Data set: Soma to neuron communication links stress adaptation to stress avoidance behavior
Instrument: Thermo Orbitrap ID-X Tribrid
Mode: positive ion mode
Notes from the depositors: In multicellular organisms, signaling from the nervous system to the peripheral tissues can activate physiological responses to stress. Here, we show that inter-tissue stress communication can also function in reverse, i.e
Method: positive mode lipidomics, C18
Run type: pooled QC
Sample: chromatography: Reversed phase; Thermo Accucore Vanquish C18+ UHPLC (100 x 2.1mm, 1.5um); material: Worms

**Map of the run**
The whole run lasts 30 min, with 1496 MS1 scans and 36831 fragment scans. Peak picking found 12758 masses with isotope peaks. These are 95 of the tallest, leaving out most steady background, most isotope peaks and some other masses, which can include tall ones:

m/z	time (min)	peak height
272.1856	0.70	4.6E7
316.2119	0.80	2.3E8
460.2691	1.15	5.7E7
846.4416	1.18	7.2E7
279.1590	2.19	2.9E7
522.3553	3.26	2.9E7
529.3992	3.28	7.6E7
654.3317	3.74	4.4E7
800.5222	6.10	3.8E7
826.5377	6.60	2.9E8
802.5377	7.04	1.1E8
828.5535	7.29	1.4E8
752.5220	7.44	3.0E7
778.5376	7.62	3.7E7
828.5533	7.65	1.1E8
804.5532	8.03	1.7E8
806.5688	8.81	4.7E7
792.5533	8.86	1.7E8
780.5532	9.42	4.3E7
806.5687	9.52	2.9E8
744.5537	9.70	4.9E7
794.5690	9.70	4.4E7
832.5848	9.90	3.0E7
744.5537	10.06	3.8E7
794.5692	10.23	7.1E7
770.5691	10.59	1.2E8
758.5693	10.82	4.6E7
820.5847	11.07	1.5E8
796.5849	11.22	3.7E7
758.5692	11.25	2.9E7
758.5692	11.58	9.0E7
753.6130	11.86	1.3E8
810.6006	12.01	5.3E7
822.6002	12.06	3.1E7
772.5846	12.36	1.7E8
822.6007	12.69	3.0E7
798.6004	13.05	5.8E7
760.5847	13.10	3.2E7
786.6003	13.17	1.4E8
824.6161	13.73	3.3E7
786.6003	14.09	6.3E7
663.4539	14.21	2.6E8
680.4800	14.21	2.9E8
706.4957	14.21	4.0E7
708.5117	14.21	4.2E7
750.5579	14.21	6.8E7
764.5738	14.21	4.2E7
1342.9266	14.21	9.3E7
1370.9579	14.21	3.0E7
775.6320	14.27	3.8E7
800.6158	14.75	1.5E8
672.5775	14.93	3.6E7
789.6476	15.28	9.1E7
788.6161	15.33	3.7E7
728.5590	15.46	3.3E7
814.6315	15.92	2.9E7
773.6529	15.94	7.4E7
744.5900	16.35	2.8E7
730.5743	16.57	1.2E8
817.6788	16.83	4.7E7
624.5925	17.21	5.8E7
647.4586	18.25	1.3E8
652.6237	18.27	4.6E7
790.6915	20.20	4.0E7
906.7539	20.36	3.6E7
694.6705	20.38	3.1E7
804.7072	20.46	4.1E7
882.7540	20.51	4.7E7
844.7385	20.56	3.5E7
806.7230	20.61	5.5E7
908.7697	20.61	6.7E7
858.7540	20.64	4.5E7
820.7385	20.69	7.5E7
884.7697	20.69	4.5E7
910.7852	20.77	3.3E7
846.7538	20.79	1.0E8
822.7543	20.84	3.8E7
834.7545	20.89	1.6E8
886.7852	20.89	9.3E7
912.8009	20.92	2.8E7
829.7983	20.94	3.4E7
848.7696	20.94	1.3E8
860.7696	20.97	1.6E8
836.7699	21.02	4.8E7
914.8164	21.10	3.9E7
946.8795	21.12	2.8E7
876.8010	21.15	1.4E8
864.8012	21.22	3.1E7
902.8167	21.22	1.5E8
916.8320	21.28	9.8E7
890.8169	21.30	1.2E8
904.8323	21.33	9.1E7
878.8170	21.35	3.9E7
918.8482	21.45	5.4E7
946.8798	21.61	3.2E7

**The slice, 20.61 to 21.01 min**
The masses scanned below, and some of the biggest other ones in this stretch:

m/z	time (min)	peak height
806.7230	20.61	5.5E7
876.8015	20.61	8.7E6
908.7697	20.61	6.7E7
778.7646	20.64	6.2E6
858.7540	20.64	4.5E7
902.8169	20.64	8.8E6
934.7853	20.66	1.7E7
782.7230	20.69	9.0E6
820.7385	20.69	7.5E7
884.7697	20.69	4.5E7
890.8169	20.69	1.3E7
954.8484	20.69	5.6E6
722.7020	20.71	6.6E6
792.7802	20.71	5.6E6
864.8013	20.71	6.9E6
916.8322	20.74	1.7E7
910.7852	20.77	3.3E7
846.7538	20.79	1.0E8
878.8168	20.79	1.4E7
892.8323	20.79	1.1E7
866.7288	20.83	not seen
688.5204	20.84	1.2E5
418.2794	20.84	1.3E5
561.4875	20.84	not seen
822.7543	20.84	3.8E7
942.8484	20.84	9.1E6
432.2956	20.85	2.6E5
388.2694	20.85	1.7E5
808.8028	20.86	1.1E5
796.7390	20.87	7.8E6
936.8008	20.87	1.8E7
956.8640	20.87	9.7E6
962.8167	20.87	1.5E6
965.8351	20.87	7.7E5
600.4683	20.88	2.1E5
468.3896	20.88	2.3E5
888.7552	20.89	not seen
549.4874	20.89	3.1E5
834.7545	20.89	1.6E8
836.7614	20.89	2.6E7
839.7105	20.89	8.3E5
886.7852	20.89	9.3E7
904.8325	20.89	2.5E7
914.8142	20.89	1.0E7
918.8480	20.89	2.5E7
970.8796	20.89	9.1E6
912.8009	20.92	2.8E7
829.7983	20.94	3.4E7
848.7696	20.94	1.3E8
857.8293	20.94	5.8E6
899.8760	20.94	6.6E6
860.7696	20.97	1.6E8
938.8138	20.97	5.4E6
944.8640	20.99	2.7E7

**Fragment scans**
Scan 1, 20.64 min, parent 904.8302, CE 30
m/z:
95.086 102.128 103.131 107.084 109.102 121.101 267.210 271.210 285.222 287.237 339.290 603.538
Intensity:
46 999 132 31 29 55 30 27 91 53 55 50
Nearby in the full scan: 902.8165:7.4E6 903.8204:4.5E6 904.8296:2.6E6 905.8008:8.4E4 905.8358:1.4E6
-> Best ion formula, uncertain: C57H110NO6+. A better scan would help confirm this. Estimated probability 0.76.
Peak formulas, by exact mass: 95.086 C7H11+ | 121.101 C9H13+ | 285.222 C20H29O+ | 287.237 C20H31O+ | 339.290 C21H39O3+

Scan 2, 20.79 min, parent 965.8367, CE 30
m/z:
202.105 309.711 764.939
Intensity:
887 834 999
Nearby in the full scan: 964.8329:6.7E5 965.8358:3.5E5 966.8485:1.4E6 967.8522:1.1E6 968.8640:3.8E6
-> Best ion formula, uncertain: C62H110NO6+. What was isolated is the M+1 isotope of that ion.

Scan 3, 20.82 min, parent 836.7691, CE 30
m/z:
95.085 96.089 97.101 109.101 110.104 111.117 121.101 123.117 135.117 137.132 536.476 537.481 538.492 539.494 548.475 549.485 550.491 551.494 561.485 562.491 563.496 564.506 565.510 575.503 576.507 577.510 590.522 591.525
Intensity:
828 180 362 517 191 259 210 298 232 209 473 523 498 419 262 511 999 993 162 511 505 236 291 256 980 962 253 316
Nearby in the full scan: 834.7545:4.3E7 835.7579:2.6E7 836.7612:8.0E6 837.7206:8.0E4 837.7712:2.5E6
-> Ion formula C52H102NO6+; adduct and structure open.

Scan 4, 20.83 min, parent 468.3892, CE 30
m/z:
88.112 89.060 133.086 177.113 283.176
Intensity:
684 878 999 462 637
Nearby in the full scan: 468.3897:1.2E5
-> Best ion formula, uncertain: C24H54NO7+. Estimated probability 0.72.

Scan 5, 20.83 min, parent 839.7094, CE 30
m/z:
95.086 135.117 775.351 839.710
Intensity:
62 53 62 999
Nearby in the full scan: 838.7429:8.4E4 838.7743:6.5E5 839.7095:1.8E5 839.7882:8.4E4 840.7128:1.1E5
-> Ion formula C52H96NaO6+; adduct and structure open. A better scan would help confirm this. Estimated probability 0.97.
Peak formulas, by exact mass: 95.086 C7H11+ | 135.117 C10H15+ | 839.710 precursor

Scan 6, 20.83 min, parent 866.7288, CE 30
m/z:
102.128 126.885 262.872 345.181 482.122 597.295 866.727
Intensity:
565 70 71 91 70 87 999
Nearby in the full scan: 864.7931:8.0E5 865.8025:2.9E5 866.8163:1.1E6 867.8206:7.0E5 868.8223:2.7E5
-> Best ion formula, uncertain: C54H98NaO6+. What was isolated is the M+1 isotope of that ion.

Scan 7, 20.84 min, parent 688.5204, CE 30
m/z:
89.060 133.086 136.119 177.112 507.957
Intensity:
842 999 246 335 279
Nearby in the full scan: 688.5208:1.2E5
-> [M+NH4]+ of C34H70O12; a weak lead is CCCCCCCOCCOCCOCCOCCOCCOCCOCCOCCOCCOCCOCCOCCCCC or something close to it. Estimated probability 0.51.
Peak formulas, by exact mass: 89.060 C4H9O2+ | 133.086 C6H13O3+ | 177.112 C8H17O4+

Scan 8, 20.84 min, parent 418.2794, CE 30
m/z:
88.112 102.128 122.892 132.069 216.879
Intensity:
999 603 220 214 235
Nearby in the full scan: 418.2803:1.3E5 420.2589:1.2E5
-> Best ion formula, uncertain: C21H40NO7+. A better scan would help confirm this. Estimated probability 0.81.
Peak formulas, by exact mass: 88.112 C5H14N+ | 102.128 C6H16N+

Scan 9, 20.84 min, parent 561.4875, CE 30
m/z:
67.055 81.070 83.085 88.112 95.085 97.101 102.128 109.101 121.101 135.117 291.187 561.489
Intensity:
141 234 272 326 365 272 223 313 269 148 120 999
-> Ion formula C36H65O4+; adduct and structure open. Estimated probability 0.99.
Peak formulas, by exact mass: 67.055 C5H7+ | 81.070 C6H9+ | 83.085 C6H11+ | 95.085 C7H11+ | 97.101 C7H13+ | 109.101 C8H13+ | 121.101 C9H13+ | 135.117 C10H15+ | 561.489 precursor

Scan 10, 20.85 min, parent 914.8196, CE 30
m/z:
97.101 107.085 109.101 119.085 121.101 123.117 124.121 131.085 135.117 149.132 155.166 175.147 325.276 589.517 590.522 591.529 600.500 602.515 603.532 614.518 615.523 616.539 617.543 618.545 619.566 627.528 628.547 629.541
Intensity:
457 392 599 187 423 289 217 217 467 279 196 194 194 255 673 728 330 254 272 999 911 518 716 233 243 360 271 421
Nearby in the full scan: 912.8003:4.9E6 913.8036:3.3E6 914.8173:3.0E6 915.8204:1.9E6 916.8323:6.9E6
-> Best ion formula, uncertain: C58H108NO6+.

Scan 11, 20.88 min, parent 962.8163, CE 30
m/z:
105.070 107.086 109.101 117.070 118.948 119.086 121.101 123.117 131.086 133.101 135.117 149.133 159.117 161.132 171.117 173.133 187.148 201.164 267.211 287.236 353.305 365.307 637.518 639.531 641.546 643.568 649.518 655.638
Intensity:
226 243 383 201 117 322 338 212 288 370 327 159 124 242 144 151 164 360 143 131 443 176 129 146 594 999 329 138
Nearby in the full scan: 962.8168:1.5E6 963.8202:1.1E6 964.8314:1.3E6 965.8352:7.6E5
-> Ion formula C62H108NO6+; adduct and structure open. Estimated probability 0.99.
Peak formulas, by exact mass: 105.070 C8H9+ | 107.086 C8H11+ | 109.101 C8H13+ | 117.070 C9H9+ | 119.086 C9H11+ | 121.101 C9H13+ | 123.117 C9H15+ | 131.086 C10H11+ | 133.101 C10H13+ | 135.117 C10H15+ | 149.133 C11H17+ | 159.117 C12H15+ | 161.132 C12H17+ | 171.117 C13H15+ | 173.133 C13H17+ | 187.148 C14H19+ | 201.164 C15H21+ | 267.211 C20H27+ | 287.236 C20H31O+ | 353.305 C22H41O3+ | 365.307 C26H39N+• | 637.518 C42H69O4+ | 643.568 C45H73NO+• | 649.518 C43H69O4+ | 655.638 C45H83O2+

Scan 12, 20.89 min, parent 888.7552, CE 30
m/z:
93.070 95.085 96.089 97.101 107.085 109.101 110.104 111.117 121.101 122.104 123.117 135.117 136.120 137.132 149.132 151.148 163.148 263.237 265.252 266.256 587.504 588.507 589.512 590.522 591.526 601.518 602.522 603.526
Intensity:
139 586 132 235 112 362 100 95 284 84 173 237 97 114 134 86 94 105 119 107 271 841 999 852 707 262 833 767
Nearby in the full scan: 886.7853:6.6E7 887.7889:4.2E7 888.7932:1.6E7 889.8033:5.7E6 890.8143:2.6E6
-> By mass alone: 163.148 C12H19+, 151.148 C11H19+, 149.132 C11H17+, 137.132 C10H17+, 135.117 C10H15+, 123.117 C9H15+, 121.101 C9H13+, 111.117 C8H15+, 109.101 C8H13+, 107.085 C8H11+, 97.101 C7H13+, 95.085 C7H11+, 93.070 C7H9+.

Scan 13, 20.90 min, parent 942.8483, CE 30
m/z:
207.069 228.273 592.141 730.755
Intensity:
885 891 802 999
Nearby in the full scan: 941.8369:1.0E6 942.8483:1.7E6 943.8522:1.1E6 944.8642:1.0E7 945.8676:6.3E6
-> Best ion formula, uncertain: C60H112NO6+.

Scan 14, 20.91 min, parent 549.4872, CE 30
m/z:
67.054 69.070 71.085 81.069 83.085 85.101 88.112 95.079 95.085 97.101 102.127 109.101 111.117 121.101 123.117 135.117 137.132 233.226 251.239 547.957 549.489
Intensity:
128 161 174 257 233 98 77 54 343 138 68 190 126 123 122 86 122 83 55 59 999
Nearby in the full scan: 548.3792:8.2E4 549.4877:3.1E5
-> Likely formula C35H66O5 ([M+H-H2O]+, ion C35H65O4+). Estimated probability 0.94.
Peak formulas, by exact mass: 67.054 C5H7+ | 69.070 C5H9+ | 71.085 C5H11+ | 81.069 C6H9+ | 83.085 C6H11+ | 85.101 C6H13+ | 95.085 C7H11+ | 97.101 C7H13+ | 109.101 C8H13+ | 111.117 C8H15+ | 121.101 C9H13+ | 123.117 C9H15+ | 135.117 C10H15+ | 137.132 C10H17+ | 233.226 C17H29+ | 549.489 precursor

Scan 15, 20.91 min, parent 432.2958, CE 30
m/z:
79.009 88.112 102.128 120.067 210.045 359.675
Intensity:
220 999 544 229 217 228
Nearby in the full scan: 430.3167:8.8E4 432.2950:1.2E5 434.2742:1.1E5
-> Best ion formula, uncertain: C22H42NO7+. A better scan would help confirm this. Estimated probability 0.71.
Peak formulas, by exact mass: 88.112 C5H14N+ | 102.128 C6H16N+

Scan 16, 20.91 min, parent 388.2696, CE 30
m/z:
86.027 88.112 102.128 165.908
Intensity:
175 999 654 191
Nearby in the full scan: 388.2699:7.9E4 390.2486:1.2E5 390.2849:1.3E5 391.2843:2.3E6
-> Best ion formula, uncertain: C20H38NO6+. Another ion of the same compound would help confirm this. Estimated probability 0.58.
Peak formulas, by exact mass: 88.112 C5H14N+ | 102.128 C6H16N+

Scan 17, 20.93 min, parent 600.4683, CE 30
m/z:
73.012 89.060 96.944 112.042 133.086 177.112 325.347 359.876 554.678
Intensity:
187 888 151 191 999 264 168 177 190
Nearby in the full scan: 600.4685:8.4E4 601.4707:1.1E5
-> By mass alone: 133.086 C6H13O3+, 89.060 C4H9O2+. Often a marker: 133.086 (polyethylene glycol unit), 89.060 (polyethylene glycol unit); isomers are possible.

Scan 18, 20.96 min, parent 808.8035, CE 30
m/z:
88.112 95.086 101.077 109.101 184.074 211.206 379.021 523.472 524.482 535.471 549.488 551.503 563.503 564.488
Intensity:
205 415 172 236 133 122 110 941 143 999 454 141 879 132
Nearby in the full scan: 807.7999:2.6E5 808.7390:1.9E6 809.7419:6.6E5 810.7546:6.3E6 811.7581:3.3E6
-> By mass alone: 109.101 C8H13+, 95.086 C7H11+, 88.112 C5H14N+.

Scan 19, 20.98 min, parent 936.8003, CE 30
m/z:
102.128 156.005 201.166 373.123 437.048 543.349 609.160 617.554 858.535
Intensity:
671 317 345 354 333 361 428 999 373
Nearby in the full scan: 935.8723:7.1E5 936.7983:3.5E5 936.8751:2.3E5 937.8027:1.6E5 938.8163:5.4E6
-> Best ion formula, uncertain: C60H106NO6+.

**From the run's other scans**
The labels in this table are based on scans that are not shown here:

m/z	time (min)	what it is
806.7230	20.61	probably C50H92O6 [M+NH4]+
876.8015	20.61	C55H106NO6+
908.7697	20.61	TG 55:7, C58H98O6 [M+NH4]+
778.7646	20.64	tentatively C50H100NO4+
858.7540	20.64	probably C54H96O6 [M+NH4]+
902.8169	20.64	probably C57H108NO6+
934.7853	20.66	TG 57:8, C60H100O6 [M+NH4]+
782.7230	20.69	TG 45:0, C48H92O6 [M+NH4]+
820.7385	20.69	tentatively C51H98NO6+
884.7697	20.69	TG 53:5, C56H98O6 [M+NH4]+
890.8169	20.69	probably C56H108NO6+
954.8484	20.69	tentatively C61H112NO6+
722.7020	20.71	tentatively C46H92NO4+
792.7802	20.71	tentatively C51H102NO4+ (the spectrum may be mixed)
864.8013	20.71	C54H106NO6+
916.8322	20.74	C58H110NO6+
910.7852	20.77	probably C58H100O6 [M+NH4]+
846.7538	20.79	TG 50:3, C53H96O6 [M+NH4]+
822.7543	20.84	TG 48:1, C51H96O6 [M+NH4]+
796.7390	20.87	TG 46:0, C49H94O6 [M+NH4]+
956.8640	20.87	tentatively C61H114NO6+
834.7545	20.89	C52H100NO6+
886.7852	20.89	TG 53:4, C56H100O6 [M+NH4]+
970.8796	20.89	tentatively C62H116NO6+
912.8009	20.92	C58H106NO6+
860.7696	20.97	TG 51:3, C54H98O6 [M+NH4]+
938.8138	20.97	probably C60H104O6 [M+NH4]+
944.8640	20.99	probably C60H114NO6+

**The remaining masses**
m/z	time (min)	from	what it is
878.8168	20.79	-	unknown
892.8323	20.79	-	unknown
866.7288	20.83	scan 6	perhaps an isotope peak of C54H98NaO6+ (not in the survey scan, so doubtful)
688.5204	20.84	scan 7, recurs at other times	tentatively CCCCCCCOCCOCCOCCOCCOCCOCCOCCOCCOCCOCCOCCOCCCCC or an isomer, C34H70O12 [M+NH4]+, usually a lab contaminant (perhaps background, or a peak's tail)
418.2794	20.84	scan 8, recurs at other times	tentatively C21H40NO7+ (perhaps background, or a peak's tail)
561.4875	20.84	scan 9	C36H65O4+ (not in the survey scan, so doubtful)
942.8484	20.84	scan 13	tentatively C60H112NO6+
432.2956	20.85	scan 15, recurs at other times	tentatively C22H42NO7+ (perhaps background, or a peak's tail)
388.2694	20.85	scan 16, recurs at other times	tentatively C20H38NO6+ (perhaps background, or a peak's tail)
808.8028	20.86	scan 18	unknown
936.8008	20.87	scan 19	tentatively C60H106NO6+
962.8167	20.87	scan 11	C62H108NO6+
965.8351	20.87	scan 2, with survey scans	probably an isotope peak of 964.8323
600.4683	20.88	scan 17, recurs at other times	unknown (perhaps background, or a peak's tail)
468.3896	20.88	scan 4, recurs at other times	tentatively C24H54NO7+ (perhaps background, or a peak's tail)
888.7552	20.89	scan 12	unknown
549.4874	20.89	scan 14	probably C35H66O5 [M+H-H2O]+
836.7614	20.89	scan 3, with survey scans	probably an isotope peak of 834.7545, and not the ion that its scan alone suggests
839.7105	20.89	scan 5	probably C52H96NaO6+
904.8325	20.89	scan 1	tentatively C57H110NO6+
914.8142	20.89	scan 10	tentatively C58H108NO6+
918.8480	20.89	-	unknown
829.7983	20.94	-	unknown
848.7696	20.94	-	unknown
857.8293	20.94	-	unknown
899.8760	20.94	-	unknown